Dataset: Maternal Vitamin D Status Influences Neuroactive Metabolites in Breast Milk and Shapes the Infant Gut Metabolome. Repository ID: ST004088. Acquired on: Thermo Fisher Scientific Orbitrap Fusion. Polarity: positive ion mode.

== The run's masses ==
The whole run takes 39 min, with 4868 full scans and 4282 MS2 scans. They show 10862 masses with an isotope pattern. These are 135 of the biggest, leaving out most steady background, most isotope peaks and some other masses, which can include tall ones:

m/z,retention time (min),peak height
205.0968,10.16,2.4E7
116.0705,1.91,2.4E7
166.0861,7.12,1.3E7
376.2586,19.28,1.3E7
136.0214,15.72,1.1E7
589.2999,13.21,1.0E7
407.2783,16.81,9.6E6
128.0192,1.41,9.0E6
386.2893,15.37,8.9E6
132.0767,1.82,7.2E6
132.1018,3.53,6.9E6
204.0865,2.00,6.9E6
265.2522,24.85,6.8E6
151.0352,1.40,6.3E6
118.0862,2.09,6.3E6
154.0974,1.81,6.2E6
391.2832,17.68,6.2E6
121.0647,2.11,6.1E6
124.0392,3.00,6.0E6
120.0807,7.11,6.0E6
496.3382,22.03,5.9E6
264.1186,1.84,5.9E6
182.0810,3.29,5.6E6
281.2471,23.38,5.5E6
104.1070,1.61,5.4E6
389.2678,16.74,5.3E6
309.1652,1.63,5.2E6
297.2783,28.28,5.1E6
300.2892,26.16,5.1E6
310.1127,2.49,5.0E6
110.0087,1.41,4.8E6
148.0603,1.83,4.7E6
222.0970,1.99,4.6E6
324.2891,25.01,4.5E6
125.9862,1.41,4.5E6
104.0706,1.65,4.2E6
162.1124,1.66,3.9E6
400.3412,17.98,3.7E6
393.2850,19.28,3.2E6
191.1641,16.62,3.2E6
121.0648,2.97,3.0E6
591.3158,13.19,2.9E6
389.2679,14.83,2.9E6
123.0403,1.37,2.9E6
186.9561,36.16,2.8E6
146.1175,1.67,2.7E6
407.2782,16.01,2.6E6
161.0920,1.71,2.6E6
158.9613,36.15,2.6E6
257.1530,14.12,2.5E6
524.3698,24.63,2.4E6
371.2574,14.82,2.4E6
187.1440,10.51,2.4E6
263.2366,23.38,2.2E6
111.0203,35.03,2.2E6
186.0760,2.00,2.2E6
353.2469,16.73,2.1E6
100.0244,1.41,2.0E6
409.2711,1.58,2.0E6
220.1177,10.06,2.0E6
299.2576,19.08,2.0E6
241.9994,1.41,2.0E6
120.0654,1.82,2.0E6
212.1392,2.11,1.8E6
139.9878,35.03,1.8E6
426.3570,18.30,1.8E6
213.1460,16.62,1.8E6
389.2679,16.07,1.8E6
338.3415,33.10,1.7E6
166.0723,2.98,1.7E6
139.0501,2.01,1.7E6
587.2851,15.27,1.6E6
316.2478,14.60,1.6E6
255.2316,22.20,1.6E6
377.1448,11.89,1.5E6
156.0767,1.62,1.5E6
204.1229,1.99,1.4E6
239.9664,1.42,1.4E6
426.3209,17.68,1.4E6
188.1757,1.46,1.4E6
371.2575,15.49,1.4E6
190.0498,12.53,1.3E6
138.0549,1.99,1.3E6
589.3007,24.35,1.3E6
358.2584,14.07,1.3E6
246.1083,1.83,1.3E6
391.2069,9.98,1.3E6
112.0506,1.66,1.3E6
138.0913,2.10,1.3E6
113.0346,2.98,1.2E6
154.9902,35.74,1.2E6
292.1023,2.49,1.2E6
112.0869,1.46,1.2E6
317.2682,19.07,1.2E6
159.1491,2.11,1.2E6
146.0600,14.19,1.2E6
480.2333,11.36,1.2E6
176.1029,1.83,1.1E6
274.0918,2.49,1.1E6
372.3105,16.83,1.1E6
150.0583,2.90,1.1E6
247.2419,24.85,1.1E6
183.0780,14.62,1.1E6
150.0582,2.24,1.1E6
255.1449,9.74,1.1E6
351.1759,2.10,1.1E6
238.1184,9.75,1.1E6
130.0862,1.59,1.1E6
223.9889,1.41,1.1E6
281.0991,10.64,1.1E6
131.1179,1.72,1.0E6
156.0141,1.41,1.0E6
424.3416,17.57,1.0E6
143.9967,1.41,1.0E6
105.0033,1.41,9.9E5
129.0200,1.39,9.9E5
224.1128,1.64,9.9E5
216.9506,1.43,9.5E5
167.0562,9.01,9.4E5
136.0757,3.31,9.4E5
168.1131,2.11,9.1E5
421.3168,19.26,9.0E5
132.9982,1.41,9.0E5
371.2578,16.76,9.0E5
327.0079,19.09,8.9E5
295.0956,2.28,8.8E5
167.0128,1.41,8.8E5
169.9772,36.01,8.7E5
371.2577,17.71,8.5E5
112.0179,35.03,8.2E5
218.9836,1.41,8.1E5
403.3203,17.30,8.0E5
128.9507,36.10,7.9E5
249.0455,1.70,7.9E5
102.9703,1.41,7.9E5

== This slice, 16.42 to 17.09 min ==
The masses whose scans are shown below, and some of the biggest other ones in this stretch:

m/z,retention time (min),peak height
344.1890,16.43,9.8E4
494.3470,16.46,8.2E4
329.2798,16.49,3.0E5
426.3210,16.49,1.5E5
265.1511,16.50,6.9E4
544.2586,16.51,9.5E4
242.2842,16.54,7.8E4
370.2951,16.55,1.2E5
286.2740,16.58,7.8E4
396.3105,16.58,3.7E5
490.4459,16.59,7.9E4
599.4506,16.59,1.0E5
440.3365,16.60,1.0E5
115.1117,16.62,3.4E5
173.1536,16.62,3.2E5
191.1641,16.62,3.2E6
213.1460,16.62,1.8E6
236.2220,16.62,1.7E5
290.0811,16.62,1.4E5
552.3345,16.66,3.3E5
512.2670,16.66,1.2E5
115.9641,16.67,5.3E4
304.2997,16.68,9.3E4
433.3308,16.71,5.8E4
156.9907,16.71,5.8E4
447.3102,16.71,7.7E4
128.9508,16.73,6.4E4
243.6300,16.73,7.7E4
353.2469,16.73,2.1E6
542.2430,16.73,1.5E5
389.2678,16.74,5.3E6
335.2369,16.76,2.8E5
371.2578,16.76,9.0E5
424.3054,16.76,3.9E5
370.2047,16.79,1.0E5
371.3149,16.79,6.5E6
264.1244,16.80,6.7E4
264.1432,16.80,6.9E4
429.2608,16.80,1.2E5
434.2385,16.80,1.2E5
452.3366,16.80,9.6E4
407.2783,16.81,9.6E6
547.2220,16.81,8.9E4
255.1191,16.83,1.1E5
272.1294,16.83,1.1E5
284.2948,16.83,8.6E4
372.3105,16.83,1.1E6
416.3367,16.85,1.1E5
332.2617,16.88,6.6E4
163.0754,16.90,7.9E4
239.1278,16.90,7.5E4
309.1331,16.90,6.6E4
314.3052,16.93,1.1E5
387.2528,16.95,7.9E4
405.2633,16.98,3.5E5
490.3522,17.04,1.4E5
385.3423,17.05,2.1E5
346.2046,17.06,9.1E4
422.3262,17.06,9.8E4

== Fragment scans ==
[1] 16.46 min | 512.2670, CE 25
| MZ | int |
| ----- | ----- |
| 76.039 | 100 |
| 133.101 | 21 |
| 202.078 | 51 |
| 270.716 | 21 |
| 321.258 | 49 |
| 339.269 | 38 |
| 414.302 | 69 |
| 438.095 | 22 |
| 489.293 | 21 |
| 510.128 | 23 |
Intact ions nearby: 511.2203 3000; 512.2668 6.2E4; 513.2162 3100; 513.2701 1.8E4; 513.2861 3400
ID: Tentative composition C26H42NO7S+. Confidence 0.66. Likely class: Steroids and steroid derivatives.
Chance of each structure for C26H43NO8S [M+H-H2O]+: CC(CCC(=O)NCC(=O)O)C1CCC2C3C(O)CC4CC(OS(=O)(=O)O)CCC4(C)C3CCC12C, p=22%; glycochenodeoxycholic acid 7-sulfate, CC(CCC(=O)NCC(=O)O)C1CCC2C3C(OS(=O)(=O)O)CC4CC(O)CCC4(C)C3CCC12C, p=5%; glycodeoxycholic acid 3-sulfate, CC(CCC(=O)NCC(=O)O)C1CCC2C3CCC4CC(OS(=O)(=O)O)CCC4(C)C3CC(O)C12C, p=3%; other, p=70%
Fragment ions: 414.302 C26H40NO3+; 339.269 C24H35O+; 321.258 C24H33+; 133.101 C10H13+; 76.039 C2H6NO2+

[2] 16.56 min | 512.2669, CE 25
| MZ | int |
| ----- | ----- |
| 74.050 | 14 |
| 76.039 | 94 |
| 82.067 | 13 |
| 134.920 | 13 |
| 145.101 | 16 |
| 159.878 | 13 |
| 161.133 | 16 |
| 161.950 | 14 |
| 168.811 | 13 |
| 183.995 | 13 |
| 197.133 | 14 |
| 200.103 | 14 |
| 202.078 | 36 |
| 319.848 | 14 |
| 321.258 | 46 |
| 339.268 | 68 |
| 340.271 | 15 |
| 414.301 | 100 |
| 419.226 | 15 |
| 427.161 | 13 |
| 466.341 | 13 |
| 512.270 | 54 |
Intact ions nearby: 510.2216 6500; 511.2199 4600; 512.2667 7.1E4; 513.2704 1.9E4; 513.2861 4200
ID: Tentative composition C26H42NO7S+. Confidence 0.66. Likely class: Steroids and steroid derivatives.
Chance of each structure: CC(CCC(=O)NCC(=O)O)C1CCC2C3C(O)CC4CC(OS(=O)(=O)O)CCC4(C)C3CCC12C as [M+H-H2O]+, p=13%; CC(CCC(=O)NCC(=O)O)C1CCC2C3CC=C4CC(OS(=O)(=O)O)CCC4(C)C3CCC12C as [M+H]+, p=12%; glycodeoxycholic acid 3-sulfate, CC(CCC(=O)NCC(=O)O)C1CCC2C3CCC4CC(OS(=O)(=O)O)CCC4(C)C3CC(O)C12C as [M+H-H2O]+, p=3%; other, p=72%
Fragment ions: 512.270 C26H42NO7S+ (precursor); 419.226 C24H35O4S+; 414.301 C26H40NO3+; 339.268 C24H35O+; 321.258 C24H33+; 197.133 C15H17+; 161.950 C3NO5S+; 161.133 C12H17+; 145.101 C11H13+; 76.039 C2H6NO2+

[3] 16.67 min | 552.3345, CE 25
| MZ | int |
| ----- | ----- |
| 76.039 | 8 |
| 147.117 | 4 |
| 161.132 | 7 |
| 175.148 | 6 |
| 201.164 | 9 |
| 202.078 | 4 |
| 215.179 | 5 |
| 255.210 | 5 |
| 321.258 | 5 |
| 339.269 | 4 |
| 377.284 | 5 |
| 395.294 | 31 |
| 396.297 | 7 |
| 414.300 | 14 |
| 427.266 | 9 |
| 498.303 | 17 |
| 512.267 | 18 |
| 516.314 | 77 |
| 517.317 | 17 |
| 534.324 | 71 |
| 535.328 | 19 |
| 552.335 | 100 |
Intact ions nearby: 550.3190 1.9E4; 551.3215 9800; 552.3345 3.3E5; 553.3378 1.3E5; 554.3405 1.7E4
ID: Neutral losses: H2O to 534.324, 2 H2O to 516.314, 3 H2O to 498.303. Fragments with one fitting formula: 161.132 C12H17+, 147.117 C11H15+, 76.039 C2H6NO2+. Formula: undetermined. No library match.

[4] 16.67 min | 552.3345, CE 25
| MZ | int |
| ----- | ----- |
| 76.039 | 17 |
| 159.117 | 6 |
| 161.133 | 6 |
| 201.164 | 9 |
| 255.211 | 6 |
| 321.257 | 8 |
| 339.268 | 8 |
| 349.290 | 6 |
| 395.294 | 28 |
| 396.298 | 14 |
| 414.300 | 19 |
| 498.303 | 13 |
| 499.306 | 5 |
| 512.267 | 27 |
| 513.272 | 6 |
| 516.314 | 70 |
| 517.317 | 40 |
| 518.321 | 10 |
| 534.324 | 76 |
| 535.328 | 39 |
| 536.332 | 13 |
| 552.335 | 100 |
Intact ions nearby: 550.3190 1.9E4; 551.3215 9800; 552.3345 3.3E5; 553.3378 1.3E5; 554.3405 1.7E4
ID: Neutral losses: H2O to 534.324, 2 H2O to 516.314, 3 H2O to 498.303. Fragments with one fitting formula: 161.133 C12H17+, 159.117 C12H15+, 76.039 C2H6NO2+. Formula: undetermined. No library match.

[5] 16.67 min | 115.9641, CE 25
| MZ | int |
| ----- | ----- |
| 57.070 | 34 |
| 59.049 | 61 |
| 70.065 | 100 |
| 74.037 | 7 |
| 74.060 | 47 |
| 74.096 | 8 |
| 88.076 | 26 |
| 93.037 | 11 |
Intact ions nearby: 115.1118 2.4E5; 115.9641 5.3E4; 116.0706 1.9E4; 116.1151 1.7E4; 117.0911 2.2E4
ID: Formula: undetermined. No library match.

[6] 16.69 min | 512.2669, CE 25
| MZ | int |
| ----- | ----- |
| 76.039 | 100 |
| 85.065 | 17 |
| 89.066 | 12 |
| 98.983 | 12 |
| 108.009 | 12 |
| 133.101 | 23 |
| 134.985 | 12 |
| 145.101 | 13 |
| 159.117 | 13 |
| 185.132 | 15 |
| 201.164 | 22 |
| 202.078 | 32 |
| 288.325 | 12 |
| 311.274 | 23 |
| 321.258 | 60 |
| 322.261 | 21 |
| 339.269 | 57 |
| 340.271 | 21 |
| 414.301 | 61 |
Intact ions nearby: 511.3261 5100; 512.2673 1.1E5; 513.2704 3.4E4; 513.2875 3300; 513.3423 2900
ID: [M+H]+ of C26H41NO7S; a weak lead is CC(CCC(=O)NCC(=O)O)C1CCC2C3CC=C4CC(OS(=O)(=O)O)CCC4(C)C3CCC12C or something close to it. Confidence 0.50. Likely class: Steroids and steroid derivatives.
Chance of each structure: CC(CCC(=O)NCC(=O)O)C1CCC2C3CC=C4CC(OS(=O)(=O)O)CCC4(C)C3CCC12C as [M+H]+, p=40%; CC(CCC(=O)NCC(=O)O)C1CCC2C3C(O)CC4CC(OS(=O)(=O)O)CCC4(C)C3CCC12C as [M+H-H2O]+, p=7%; other, p=53%
Fragment ions: 414.301 C26H40NO3+; 339.269 C24H35O+; 321.258 C24H33+; 311.274 C23H35+; 201.164 C15H21+; 185.132 C14H17+; 159.117 C12H15+; 145.101 C11H13+; 133.101 C10H13+; 85.065 C5H9O+; 76.039 C2H6NO2+

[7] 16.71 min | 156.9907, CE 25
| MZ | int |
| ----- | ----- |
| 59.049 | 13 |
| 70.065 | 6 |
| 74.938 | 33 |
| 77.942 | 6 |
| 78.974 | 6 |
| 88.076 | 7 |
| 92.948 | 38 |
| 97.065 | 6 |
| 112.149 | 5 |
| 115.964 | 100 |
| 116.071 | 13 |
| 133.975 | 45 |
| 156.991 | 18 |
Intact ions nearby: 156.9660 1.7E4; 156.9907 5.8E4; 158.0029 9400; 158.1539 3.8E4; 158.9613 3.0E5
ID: Likely inorganic or metal-containing ion. Confidence 0.80.

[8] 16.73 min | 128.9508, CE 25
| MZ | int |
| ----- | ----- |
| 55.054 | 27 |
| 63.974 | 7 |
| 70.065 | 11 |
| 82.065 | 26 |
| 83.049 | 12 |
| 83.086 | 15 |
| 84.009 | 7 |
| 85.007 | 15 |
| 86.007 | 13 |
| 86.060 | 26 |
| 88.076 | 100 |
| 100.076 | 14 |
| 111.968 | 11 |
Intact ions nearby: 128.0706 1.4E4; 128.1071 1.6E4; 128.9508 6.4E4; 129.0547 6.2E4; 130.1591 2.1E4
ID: Formula: undetermined. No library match. The spectrum may be mixed.

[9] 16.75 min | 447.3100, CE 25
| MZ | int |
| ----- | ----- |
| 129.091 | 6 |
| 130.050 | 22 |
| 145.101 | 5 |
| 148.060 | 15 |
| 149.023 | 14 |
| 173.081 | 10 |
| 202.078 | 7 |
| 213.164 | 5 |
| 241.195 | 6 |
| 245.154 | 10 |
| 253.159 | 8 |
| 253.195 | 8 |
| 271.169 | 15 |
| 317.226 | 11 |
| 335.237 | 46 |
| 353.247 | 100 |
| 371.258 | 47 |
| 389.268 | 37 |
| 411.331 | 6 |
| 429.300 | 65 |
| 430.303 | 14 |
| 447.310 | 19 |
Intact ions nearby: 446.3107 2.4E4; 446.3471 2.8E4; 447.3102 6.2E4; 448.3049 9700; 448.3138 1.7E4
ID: [M+H-H2O]+ of C27H44O6; a weak lead is CC(CCC(=O)OCCCO)C1CCC2C3C(O)CC4CC(O)CCC4(C)C3CC(=O)C12C or something close to it. Confidence 0.52. Likely class: Steroids and steroid derivatives.
Chance of each structure: CC(CCC(=O)OCCCO)C1CCC2C3C(O)CC4CC(O)CCC4(C)C3CC(=O)C12C as [M+H-H2O]+, p=26%; CC(CCC(=O)OCC(O)CO)C1CCC2C3C(O)CC4CC(O)CCC4(C)C3CC(O)C12C as [M+H-2H2O]+ (in silico), p=5%; other, p=69%
Fragment ions: 447.310 C27H43O5+ (precursor); 429.300 C27H41O4+; 389.268 C24H37O4+; 371.258 C24H35O3+; 353.247 C24H33O2+; 335.237 C24H31O+; 317.226 C24H29+; 271.169 C18H23O2+; 253.195 C19H25+; 245.154 C16H21O2+; 241.195 C18H25+; 213.164 C16H21+; 173.081 C8H13O4+; 149.023 C8H5O3+; 145.101 C11H13+; 129.091 C7H13O2+

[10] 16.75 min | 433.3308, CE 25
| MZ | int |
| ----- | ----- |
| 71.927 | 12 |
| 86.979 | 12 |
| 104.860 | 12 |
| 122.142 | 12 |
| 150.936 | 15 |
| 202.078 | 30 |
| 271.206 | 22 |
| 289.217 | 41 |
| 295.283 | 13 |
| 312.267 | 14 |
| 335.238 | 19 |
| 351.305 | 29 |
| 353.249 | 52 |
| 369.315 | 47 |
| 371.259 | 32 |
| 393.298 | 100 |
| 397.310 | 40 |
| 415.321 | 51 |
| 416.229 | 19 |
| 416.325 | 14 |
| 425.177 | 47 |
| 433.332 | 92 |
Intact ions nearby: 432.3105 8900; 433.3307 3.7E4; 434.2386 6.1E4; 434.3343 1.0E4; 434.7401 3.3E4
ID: Ion formula C27H45O4+; adduct and structure open. Confidence 0.96.
Chance of each structure for C27H44O4 [M+H]+: Rockogenin, CC1CCC2(OC1)OC1CC3C4CCC5CC(O)CCC5(C)C4CC(O)C3(C)C1C2C, p=13%; other, p=87%
Fragment ions: 433.332 C27H45O4+ (precursor); 415.321 C27H43O3+; 397.310 C27H41O2+; 371.259 C24H35O3+; 369.315 C26H41O+; 353.249 C24H33O2+; 351.305 C26H39+; 289.217 C19H29O2+; 271.206 C19H27O+

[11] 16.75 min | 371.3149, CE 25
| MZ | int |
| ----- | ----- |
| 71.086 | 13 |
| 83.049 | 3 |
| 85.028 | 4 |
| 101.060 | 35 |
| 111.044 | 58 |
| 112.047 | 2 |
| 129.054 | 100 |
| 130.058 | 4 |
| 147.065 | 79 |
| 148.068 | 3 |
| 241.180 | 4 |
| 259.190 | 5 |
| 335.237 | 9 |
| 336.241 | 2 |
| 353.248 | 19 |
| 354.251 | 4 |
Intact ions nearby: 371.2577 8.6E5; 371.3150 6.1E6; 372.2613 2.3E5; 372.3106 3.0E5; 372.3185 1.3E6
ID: C22H42O4, [M+H]+: Di(2-ethylhexyl) adipate or an isomer (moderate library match). CCCCC(CC)COC(=O)CCCCC(=O)OCC(CC)CCCC. Compound class: Lipids and lipid-like molecules > Fatty Acyls.
Fragment ions: 259.190 C14H27O4+; 241.180 C14H25O3+; 147.065 C6H11O4+; 129.054 C6H9O3+; 111.044 C6H7O2+; 101.060 C5H9O2+; 83.049 C5H7O+; 71.086 C5H11+

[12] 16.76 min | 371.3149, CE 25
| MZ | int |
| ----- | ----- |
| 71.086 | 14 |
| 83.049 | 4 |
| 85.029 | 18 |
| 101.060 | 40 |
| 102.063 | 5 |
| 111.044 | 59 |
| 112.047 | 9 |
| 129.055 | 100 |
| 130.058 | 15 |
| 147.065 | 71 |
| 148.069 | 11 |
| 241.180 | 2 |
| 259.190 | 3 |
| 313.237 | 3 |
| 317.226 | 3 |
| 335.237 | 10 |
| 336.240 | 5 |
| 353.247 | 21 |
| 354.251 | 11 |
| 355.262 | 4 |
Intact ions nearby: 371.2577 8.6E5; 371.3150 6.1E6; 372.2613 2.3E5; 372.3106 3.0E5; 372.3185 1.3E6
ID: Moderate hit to Di(2-ethylhexyl) adipate, CCCCC(CC)COC(=O)CCCCC(=O)OCC(CC)CCCC; C22H42O4 as [M+H]+. The formula is firmer than the structure. Class: Lipids and lipid-like molecules > Fatty Acyls.
Fragment ions: 259.190 C14H27O4+; 241.180 C14H25O3+; 147.065 C6H11O4+; 129.055 C6H9O3+; 111.044 C6H7O2+; 101.060 C5H9O2+; 83.049 C5H7O+; 71.086 C5H11+

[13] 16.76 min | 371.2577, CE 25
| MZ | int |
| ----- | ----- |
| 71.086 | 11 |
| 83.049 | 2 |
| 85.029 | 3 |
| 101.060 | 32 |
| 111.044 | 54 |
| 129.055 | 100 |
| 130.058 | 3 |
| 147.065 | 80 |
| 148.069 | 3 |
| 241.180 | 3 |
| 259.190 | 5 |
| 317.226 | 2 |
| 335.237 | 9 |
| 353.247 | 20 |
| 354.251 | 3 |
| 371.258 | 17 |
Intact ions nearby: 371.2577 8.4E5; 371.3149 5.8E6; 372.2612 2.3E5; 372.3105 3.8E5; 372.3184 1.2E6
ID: Likely formula C24H36O4 ([M+H-H2O]+, ion C24H35O3+). Confidence 0.75. Likely class: Benzene and substituted derivatives. This ion alone may not settle the call. The spectrum may be mixed.
Fragment ions: 371.258 C24H35O3+ (precursor); 353.247 C24H33O2+; 335.237 C24H31O+; 129.055 C6H9O3+; 111.044 C6H7O2+; 101.060 C5H9O2+; 71.086 C5H11+

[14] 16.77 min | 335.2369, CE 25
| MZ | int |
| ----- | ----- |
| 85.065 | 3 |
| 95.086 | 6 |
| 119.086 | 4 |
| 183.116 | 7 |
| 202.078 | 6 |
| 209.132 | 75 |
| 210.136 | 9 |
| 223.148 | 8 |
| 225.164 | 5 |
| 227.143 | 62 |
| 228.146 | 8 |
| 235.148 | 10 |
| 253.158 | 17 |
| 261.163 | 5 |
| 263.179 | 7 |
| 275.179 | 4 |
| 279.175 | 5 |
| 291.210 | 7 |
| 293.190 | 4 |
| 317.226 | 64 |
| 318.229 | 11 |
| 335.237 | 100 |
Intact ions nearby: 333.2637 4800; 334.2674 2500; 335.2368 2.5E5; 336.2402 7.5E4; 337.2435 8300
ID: Tentative composition C24H31O+. May be an in-source fragment. Confidence 0.85.
Fragment ions: 335.237 C24H31O+ (precursor); 317.226 C24H29+; 293.190 C21H25O+; 291.210 C22H27+; 279.175 C20H23O+; 275.179 C21H23+; 263.179 C20H23+; 261.163 C20H21+; 253.158 C18H21O+; 235.148 C18H19+; 227.143 C16H19O+; 225.164 C17H21+; 223.148 C17H19+; 209.132 C16H17+; 183.116 C14H15+; 119.086 C9H11+; 95.086 C7H11+; 85.065 C5H9O+

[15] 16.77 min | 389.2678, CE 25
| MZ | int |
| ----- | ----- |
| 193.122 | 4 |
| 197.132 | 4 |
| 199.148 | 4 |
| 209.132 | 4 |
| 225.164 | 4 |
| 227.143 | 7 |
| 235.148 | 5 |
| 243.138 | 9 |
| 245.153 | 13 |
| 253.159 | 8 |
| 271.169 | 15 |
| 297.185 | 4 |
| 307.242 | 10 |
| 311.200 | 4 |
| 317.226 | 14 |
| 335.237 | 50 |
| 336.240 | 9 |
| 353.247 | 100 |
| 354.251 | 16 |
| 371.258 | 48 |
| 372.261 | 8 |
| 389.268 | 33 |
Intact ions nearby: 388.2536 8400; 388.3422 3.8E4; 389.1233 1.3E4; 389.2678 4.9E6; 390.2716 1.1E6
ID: Ion formula C24H37O4+; adduct and structure open. Confidence 1.00. Likely class: Steroids and steroid derivatives.
Fragment ions: 389.268 C24H37O4+ (precursor); 371.258 C24H35O3+; 353.247 C24H33O2+; 335.237 C24H31O+; 317.226 C24H29+; 311.200 C21H27O2+; 307.242 C23H31+; 271.169 C18H23O2+; 245.153 C16H21O2+; 243.138 C16H19O2+; 227.143 C16H19O+; 225.164 C17H21+; 209.132 C16H17+; 199.148 C15H19+; 197.132 C15H17+; 193.122 C12H17O2+

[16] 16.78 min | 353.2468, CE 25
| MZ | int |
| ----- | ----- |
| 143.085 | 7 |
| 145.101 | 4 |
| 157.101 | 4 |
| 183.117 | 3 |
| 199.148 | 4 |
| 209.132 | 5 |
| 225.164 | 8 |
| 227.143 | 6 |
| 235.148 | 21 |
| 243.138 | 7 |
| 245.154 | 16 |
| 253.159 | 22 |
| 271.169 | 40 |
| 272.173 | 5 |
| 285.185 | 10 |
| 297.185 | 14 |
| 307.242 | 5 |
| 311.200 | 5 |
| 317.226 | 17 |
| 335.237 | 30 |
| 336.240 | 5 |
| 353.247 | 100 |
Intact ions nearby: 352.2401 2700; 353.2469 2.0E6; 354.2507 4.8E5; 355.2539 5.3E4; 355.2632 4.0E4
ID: Elutes with scan 15, which has this ion among its fragments, so it may be a piece broken off in the ion source. From this scan alone: Ion formula C24H33O2+; adduct and structure open. Confidence 0.99. Likely class: Steroids and steroid derivatives. May be an in-source fragment.
Fragment ions: 353.247 C24H33O2+ (precursor); 335.237 C24H31O+; 317.226 C24H29+; 311.200 C21H27O2+; 307.242 C23H31+; 297.185 C20H25O2+; 285.185 C19H25O2+; 271.169 C18H23O2+; 253.159 C18H21O+; 245.154 C16H21O2+; 243.138 C16H19O2+; 235.148 C18H19+; 227.143 C16H19O+; 225.164 C17H21+; 209.132 C16H17+; 199.148 C15H19+; 183.117 C14H15+; 157.101 C12H13+; 145.101 C11H13+; 143.085 C11H11+

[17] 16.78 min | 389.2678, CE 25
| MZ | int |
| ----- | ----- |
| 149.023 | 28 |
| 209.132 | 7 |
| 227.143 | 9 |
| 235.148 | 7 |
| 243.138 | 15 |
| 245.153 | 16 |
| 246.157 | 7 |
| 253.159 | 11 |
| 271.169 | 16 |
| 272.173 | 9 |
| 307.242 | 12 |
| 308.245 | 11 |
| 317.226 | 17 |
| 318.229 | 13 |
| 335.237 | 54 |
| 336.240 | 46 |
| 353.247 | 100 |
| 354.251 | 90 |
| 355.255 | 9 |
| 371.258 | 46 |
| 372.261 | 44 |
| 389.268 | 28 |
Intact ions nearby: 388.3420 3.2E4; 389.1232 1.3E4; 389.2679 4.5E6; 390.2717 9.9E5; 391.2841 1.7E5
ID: Likely 7-Ketodeoxycholic acid, CC(CCC(=O)O)C1CCC2C3C(=O)CC4CC(O)CCC4(C)C3CC(O)C12C or a close isomer (C24H38O5, [M+H-H2O]+). Confidence 0.75. Likely class: Steroids and steroid derivatives.
Chance of each structure: 7-Ketodeoxycholic acid, CC(CCC(=O)O)C1CCC2C3C(=O)CC4CC(O)CCC4(C)C3CC(O)C12C as [M+H-H2O]+, p=46%; CC(CCC(=O)O)C1CCC2C3=CCC4CC(O)CCC4(C)C3=CC(O)C21C as [M+H]+, p=4%; other, p=50%
Fragment ions: 389.268 C24H37O4+ (precursor); 371.258 C24H35O3+; 353.247 C24H33O2+; 335.237 C24H31O+; 317.226 C24H29+; 307.242 C23H31+; 271.169 C18H23O2+; 245.153 C16H21O2+; 243.138 C16H19O2+; 227.143 C16H19O+; 209.132 C16H17+; 149.023 C8H5O3+

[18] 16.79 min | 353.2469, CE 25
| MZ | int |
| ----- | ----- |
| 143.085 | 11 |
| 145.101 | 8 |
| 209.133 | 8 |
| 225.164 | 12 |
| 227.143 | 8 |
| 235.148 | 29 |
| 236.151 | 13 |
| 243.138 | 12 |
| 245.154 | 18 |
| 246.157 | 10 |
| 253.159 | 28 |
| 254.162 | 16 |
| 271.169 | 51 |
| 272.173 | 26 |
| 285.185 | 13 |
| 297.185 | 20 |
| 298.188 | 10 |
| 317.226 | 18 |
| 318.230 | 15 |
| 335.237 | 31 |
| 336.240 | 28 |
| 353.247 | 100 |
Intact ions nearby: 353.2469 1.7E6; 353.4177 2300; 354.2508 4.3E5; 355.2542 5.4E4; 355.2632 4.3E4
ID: Appears at about the same time as scan 17, whose fragments include this mass, so it may be a piece formed before the scan. From this scan alone: Ion formula C24H33O2+; adduct and structure open. May be an in-source fragment. Confidence 1.00.
Fragment ions: 353.247 C24H33O2+ (precursor); 335.237 C24H31O+; 317.226 C24H29+; 297.185 C20H25O2+; 285.185 C19H25O2+; 271.169 C18H23O2+; 253.159 C18H21O+; 245.154 C16H21O2+; 243.138 C16H19O2+; 235.148 C18H19+; 227.143 C16H19O+; 225.164 C17H21+; 209.133 C16H17+; 145.101 C11H13+; 143.085 C11H11+

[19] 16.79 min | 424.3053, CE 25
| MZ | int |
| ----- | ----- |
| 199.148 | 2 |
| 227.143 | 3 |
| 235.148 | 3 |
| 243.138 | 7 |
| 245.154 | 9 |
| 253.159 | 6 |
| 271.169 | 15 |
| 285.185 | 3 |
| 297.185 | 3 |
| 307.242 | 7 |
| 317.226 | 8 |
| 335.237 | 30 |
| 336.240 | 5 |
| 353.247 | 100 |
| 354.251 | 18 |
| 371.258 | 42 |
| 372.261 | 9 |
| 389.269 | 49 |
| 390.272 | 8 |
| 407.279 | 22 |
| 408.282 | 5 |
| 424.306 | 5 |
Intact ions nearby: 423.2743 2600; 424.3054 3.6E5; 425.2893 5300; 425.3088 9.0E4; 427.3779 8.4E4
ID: Elutes with scan 17, and the two masses fit one molecule, C24H38O5, as [M+H-H2O]+ there and [M+NH4]+ here. Tentatively 7-Ketodeoxycholic acid, CC(CCC(=O)O)C1CCC2C3C(=O)CC4CC(O)CCC4(C)C3CC(O)C12C (C24H38O5, [M+NH4]+). Confidence 0.64. Likely class: Steroids and steroid derivatives.
Chance of each structure for C24H38O5 [M+NH4]+: 7-Ketodeoxycholic acid, CC(CCC(=O)O)C1CCC2C3C(=O)CC4CC(O)CCC4(C)C3CC(O)C12C, p=64%; other, p=36%
Fragment ions: 424.306 C24H42NO5+ (precursor); 407.279 C24H39O5+; 389.269 C24H37O4+; 371.258 C24H35O3+; 353.247 C24H33O2+; 335.237 C24H31O+; 307.242 C23H31+

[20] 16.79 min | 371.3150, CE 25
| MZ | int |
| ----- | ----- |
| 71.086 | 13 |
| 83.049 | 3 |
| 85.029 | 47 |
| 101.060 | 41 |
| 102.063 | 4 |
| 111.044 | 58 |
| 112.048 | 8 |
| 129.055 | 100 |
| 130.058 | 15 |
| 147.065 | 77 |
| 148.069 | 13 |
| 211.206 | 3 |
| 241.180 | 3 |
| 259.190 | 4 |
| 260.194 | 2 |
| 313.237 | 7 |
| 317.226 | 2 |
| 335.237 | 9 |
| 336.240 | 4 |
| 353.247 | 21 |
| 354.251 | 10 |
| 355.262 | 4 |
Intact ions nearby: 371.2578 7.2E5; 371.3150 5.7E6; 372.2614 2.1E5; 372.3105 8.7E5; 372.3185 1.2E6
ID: C22H42O4, [M+H]+: Di(2-ethylhexyl) adipate or an isomer (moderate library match). CCCCC(CC)COC(=O)CCCCC(=O)OCC(CC)CCCC. Belongs to Fatty Acyls.
Fragment ions: 259.190 C14H27O4+; 241.180 C14H25O3+; 147.065 C6H11O4+; 129.055 C6H9O3+; 111.044 C6H7O2+; 101.060 C5H9O2+; 83.049 C5H7O+; 71.086 C5H11+

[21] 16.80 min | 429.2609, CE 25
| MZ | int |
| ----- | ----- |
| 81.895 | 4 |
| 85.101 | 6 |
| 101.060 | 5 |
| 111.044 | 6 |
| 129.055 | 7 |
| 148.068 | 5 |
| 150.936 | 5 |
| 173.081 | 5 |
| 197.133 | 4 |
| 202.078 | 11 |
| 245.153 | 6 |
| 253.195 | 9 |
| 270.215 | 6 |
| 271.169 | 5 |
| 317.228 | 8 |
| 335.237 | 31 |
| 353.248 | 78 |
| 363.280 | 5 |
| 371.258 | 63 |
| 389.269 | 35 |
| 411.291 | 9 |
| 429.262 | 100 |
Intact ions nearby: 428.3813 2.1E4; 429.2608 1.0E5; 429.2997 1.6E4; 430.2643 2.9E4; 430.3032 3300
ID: Tentatively 7-Ketodeoxycholic acid, CC(CCC(=O)O)C1CCC2C3C(=O)CC4CC(O)CCC4(C)C3CC(O)C12C (C24H38O5, [M+Na]+). Confidence 0.55. Likely class: Steroids and steroid derivatives.
Chance of each structure for C24H38O5 [M+Na]+: 7-Ketodeoxycholic acid, CC(CCC(=O)O)C1CCC2C3C(=O)CC4CC(O)CCC4(C)C3CC(O)C12C, p=55%; other, p=45%
Fragment ions: 429.262 C24H38NaO5+ (precursor); 389.269 C24H37O4+; 371.258 C24H35O3+; 353.248 C24H33O2+; 335.237 C24H31O+; 271.169 C18H23O2+; 253.195 C19H25+; 245.153 C16H21O2+; 197.133 C15H17+; 173.081 C8H13O4+; 129.055 C6H9O3+; 111.044 C6H7O2+; 101.060 C5H9O2+; 85.101 C6H13+

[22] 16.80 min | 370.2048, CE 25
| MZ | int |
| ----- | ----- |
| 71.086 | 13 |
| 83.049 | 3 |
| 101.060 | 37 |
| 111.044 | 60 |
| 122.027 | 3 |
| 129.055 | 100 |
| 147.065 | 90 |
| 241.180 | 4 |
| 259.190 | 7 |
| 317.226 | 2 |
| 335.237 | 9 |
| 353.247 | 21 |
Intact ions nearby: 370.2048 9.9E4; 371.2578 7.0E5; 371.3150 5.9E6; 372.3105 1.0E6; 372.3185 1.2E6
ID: Reads as magnesium adduct ion (MgC15H33NO6Na+). Confidence 0.55.

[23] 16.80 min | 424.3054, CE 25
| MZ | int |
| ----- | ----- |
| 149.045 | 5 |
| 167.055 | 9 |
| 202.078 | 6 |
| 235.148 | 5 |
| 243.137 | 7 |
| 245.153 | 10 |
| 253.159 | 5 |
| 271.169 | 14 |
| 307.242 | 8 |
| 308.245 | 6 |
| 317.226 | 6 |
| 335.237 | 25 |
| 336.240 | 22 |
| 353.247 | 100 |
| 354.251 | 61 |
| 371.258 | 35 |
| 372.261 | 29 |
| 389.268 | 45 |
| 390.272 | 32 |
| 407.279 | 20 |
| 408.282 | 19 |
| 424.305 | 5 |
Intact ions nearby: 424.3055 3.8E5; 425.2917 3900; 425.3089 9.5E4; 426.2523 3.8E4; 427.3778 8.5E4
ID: Appears at about the same time as scan 17, and the two masses fit one molecule, C24H38O5, as [M+H-H2O]+ there and [M+NH4]+ here. Tentatively 7-Ketodeoxycholic acid, CC(CCC(=O)O)C1CCC2C3C(=O)CC4CC(O)CCC4(C)C3CC(O)C12C (C24H38O5, [M+NH4]+). Confidence 0.61. Likely class: Steroids and steroid derivatives.
Chance of each structure for C24H38O5 [M+NH4]+: 7-Ketodeoxycholic acid, CC(CCC(=O)O)C1CCC2C3C(=O)CC4CC(O)CCC4(C)C3CC(O)C12C, p=61%; other, p=39%
Fragment ions: 424.305 C24H42NO5+ (precursor); 407.279 C24H39O5+; 389.268 C24H37O4+; 371.258 C24H35O3+; 353.247 C24H33O2+; 335.237 C24H31O+; 307.242 C23H31+; 149.045 C5H9O5+

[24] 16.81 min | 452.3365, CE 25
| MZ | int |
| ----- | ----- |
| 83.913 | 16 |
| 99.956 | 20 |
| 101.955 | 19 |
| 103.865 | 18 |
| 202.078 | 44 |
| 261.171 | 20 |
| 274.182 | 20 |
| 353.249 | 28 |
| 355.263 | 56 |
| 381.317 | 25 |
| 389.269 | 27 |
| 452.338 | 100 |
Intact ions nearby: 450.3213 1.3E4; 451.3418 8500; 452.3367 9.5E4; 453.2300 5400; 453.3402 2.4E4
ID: Tentative composition C26H46NO5+.

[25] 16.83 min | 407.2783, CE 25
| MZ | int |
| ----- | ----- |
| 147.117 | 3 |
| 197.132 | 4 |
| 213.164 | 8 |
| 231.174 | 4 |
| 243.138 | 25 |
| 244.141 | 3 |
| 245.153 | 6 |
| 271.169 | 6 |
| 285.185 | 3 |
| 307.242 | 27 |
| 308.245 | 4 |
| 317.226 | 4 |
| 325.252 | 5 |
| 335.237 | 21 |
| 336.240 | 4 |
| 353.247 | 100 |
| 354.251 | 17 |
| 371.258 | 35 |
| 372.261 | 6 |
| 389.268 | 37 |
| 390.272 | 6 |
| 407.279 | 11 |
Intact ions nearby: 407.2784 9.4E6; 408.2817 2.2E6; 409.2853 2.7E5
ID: Appears at about the same time as scan 21, and the two masses fit one molecule, C24H38O5, as [M+Na]+ there and [M+H]+ here. Without that clue: C24H38O5, [M+H]+: 3-alpha-7-beta-12-keto or an isomer (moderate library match). O=C(O)CCC(C)C1CCC2C3C(O)CC4CC(O)CCC4(C)C3CC(=O)C12C. Class: Lipids and lipid-like molecules / Steroids and steroid derivatives.
Fragment ions: 407.279 C24H39O5+ (precursor); 389.268 C24H37O4+; 371.258 C24H35O3+; 353.247 C24H33O2+; 335.237 C24H31O+; 325.252 C23H33O+; 317.226 C24H29+; 307.242 C23H31+; 245.153 C16H21O2+; 231.174 C16H23O+; 213.164 C16H21+; 197.132 C15H17+; 147.117 C11H15+

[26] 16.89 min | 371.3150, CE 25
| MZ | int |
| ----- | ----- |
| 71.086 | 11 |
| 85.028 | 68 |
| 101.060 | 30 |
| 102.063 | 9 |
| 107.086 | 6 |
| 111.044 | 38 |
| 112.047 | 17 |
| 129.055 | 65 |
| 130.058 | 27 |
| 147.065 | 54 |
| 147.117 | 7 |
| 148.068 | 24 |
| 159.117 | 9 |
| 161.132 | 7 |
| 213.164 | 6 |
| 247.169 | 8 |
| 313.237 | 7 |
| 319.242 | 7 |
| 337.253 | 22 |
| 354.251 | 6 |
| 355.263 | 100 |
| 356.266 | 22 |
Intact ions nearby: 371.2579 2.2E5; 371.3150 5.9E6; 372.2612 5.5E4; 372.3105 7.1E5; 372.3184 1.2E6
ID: Likely formula C22H42O4 ([M+H]+, ion C22H43O4+). Confidence 0.81. Likely class: Fatty Acyls.
Chance of each structure for C22H42O4 [M+H]+: Di(2-ethylhexyl) adipate, CCCCC(CC)COC(=O)CCCCC(=O)OCC(CC)CCCC, p=18%; Dioctyl adipate, CCCCCCCCOC(=O)CCCCC(=O)OCCCCCCCC, p=7%; other, p=75%
Fragment ions: 313.237 C18H33O4+; 161.132 C12H17+; 159.117 C12H15+; 147.117 C11H15+; 147.065 C6H11O4+; 129.055 C6H9O3+; 111.044 C6H7O2+; 107.086 C8H11+; 101.060 C5H9O2+; 85.028 C4H5O2+; 71.086 C5H11+

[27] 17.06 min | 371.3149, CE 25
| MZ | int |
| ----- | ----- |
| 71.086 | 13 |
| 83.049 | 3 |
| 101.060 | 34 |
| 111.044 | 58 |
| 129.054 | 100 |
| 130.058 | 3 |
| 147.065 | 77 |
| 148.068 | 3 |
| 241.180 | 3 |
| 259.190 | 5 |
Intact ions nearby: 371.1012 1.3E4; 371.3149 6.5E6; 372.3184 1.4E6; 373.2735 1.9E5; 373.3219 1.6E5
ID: Neutral formula C22H42O4 ([M+H]+); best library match Di(2-ethylhexyl) adipate, SMILES CCCCC(CC)COC(=O)CCCCC(=O)OCC(CC)CCCC. (Lipids and lipid-like molecules / Fatty Acyls).
Fragment ions: 259.190 C14H27O4+ (piece *OC(=O)CCCCC(=O)OCC(CC)CCCC); 241.180 C14H25O3+ (piece *C(=O)CCCCC(=O)OCC(CC)CCCC); 147.065 C6H11O4+; 129.054 C6H9O3+; 111.044 C6H7O2+; 101.060 C5H9O2+; 83.049 C5H7O+; 71.086 C5H11+

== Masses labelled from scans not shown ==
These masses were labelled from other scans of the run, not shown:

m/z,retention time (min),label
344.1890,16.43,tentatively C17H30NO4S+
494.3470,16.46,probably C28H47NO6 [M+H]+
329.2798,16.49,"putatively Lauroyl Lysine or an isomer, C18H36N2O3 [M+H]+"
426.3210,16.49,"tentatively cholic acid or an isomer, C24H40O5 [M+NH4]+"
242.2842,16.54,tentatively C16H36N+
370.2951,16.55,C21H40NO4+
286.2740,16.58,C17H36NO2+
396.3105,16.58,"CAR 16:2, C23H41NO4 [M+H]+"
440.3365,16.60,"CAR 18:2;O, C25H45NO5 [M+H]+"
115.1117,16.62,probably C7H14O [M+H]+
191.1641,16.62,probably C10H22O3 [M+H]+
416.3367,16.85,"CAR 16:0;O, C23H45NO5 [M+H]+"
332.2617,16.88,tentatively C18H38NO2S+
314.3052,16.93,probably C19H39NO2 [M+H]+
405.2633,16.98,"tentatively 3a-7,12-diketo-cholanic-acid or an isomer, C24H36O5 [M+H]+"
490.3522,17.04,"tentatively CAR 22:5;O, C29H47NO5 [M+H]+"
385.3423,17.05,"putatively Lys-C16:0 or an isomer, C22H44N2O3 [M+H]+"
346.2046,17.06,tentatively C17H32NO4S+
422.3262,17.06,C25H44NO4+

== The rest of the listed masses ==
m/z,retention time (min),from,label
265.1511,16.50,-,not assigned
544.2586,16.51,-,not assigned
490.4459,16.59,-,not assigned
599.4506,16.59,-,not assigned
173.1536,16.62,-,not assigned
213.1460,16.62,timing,probably [M+Na]+ of the molecule that gives 191.1641 (C10H22O3)
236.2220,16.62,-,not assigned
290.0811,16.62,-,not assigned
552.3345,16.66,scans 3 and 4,not assigned
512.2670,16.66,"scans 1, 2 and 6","tentatively CC(CCC(=O)NCC(=O)O)C1CCC2C3CC=C4CC(OS(=O)(=O)O)CCC4(C)C3CCC12C or an isomer, C26H41NO7S [M+H]+"
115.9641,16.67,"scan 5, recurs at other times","not assigned (perhaps background, or a peak's tail)"
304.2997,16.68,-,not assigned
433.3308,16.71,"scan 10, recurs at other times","C27H45O4+ (perhaps background, or a peak's tail)"
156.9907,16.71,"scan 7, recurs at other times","probably an inorganic or metal-containing ion (perhaps background, or a peak's tail)"
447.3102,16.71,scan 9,"tentatively CC(CCC(=O)OCCCO)C1CCC2C3C(O)CC4CC(O)CCC4(C)C3CC(=O)C12C or an isomer, C27H44O6 [M+H-H2O]+"
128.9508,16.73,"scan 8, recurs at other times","not assigned (perhaps background, or a peak's tail)"
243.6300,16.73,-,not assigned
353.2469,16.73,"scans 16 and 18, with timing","C24H33O2+, probably an in-source fragment of the molecule that gives 389.2678 (likely 7-Ketodeoxycholic acid or an isomer)"
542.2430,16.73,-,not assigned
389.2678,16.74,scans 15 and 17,"likely 7-Ketodeoxycholic acid or an isomer, C24H38O5 [M+H-H2O]+"
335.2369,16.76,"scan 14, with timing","C24H31O+, probably an in-source fragment of the molecule that gives 389.2678 (likely 7-Ketodeoxycholic acid or an isomer)"
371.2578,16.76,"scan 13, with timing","C24H35O3+, probably an in-source fragment of the molecule that gives 389.2678 (likely 7-Ketodeoxycholic acid or an isomer)"
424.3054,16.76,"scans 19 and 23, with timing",probably [M+NH4]+ of the molecule that gives 389.2678 (likely 7-Ketodeoxycholic acid or an isomer)
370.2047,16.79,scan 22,probably a magnesium adduct ion
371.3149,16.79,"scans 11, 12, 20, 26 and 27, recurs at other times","putatively Di(2-ethylhexyl) adipate, C22H42O4 [M+H]+, usually a lab contaminant (perhaps background, or a peak's tail)"
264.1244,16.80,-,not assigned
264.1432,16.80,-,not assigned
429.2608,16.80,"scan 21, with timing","tentatively 7-Ketodeoxycholic acid, C24H38O5 [M+Na]+, though it may just be [M+Na]+ of the molecule that gives 407.2783 (tentatively 3-alpha-7-beta-12-keto or an isomer)"
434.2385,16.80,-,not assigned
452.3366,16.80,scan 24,tentatively C26H46NO5+
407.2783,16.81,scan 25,"tentatively 3-alpha-7-beta-12-keto or an isomer, C24H38O5 [M+H]+"
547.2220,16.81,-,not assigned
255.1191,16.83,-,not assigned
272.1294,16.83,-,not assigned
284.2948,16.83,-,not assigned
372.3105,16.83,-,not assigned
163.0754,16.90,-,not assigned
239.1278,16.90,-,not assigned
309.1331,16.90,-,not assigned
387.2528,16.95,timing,"probably [M+H-H2O]+ of the molecule that gives 405.2633 (tentatively 3a-7,12-diketo-cholanic-acid or an isomer)"

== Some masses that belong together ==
- At 16.62 min, 2 masses probably come from one molecule, C10H22O3: 191.1641 [M+H]+ and 213.1460 [M+Na]+.
- At 16.74 min, 5 masses probably come from one molecule, likely 7-Ketodeoxycholic acid or an isomer (C24H38O5): 389.2678 [M+H-H2O]+, 424.3054 [M+NH4]+, 335.2369 fragment, 353.2469 fragment and 371.2578 fragment.
- At 16.98 min, 2 masses probably come from one molecule, tentatively 3a-7,12-diketo-cholanic-acid or an isomer (C24H36O5): 405.2633 [M+H]+ and 387.2528 [M+H-H2O]+.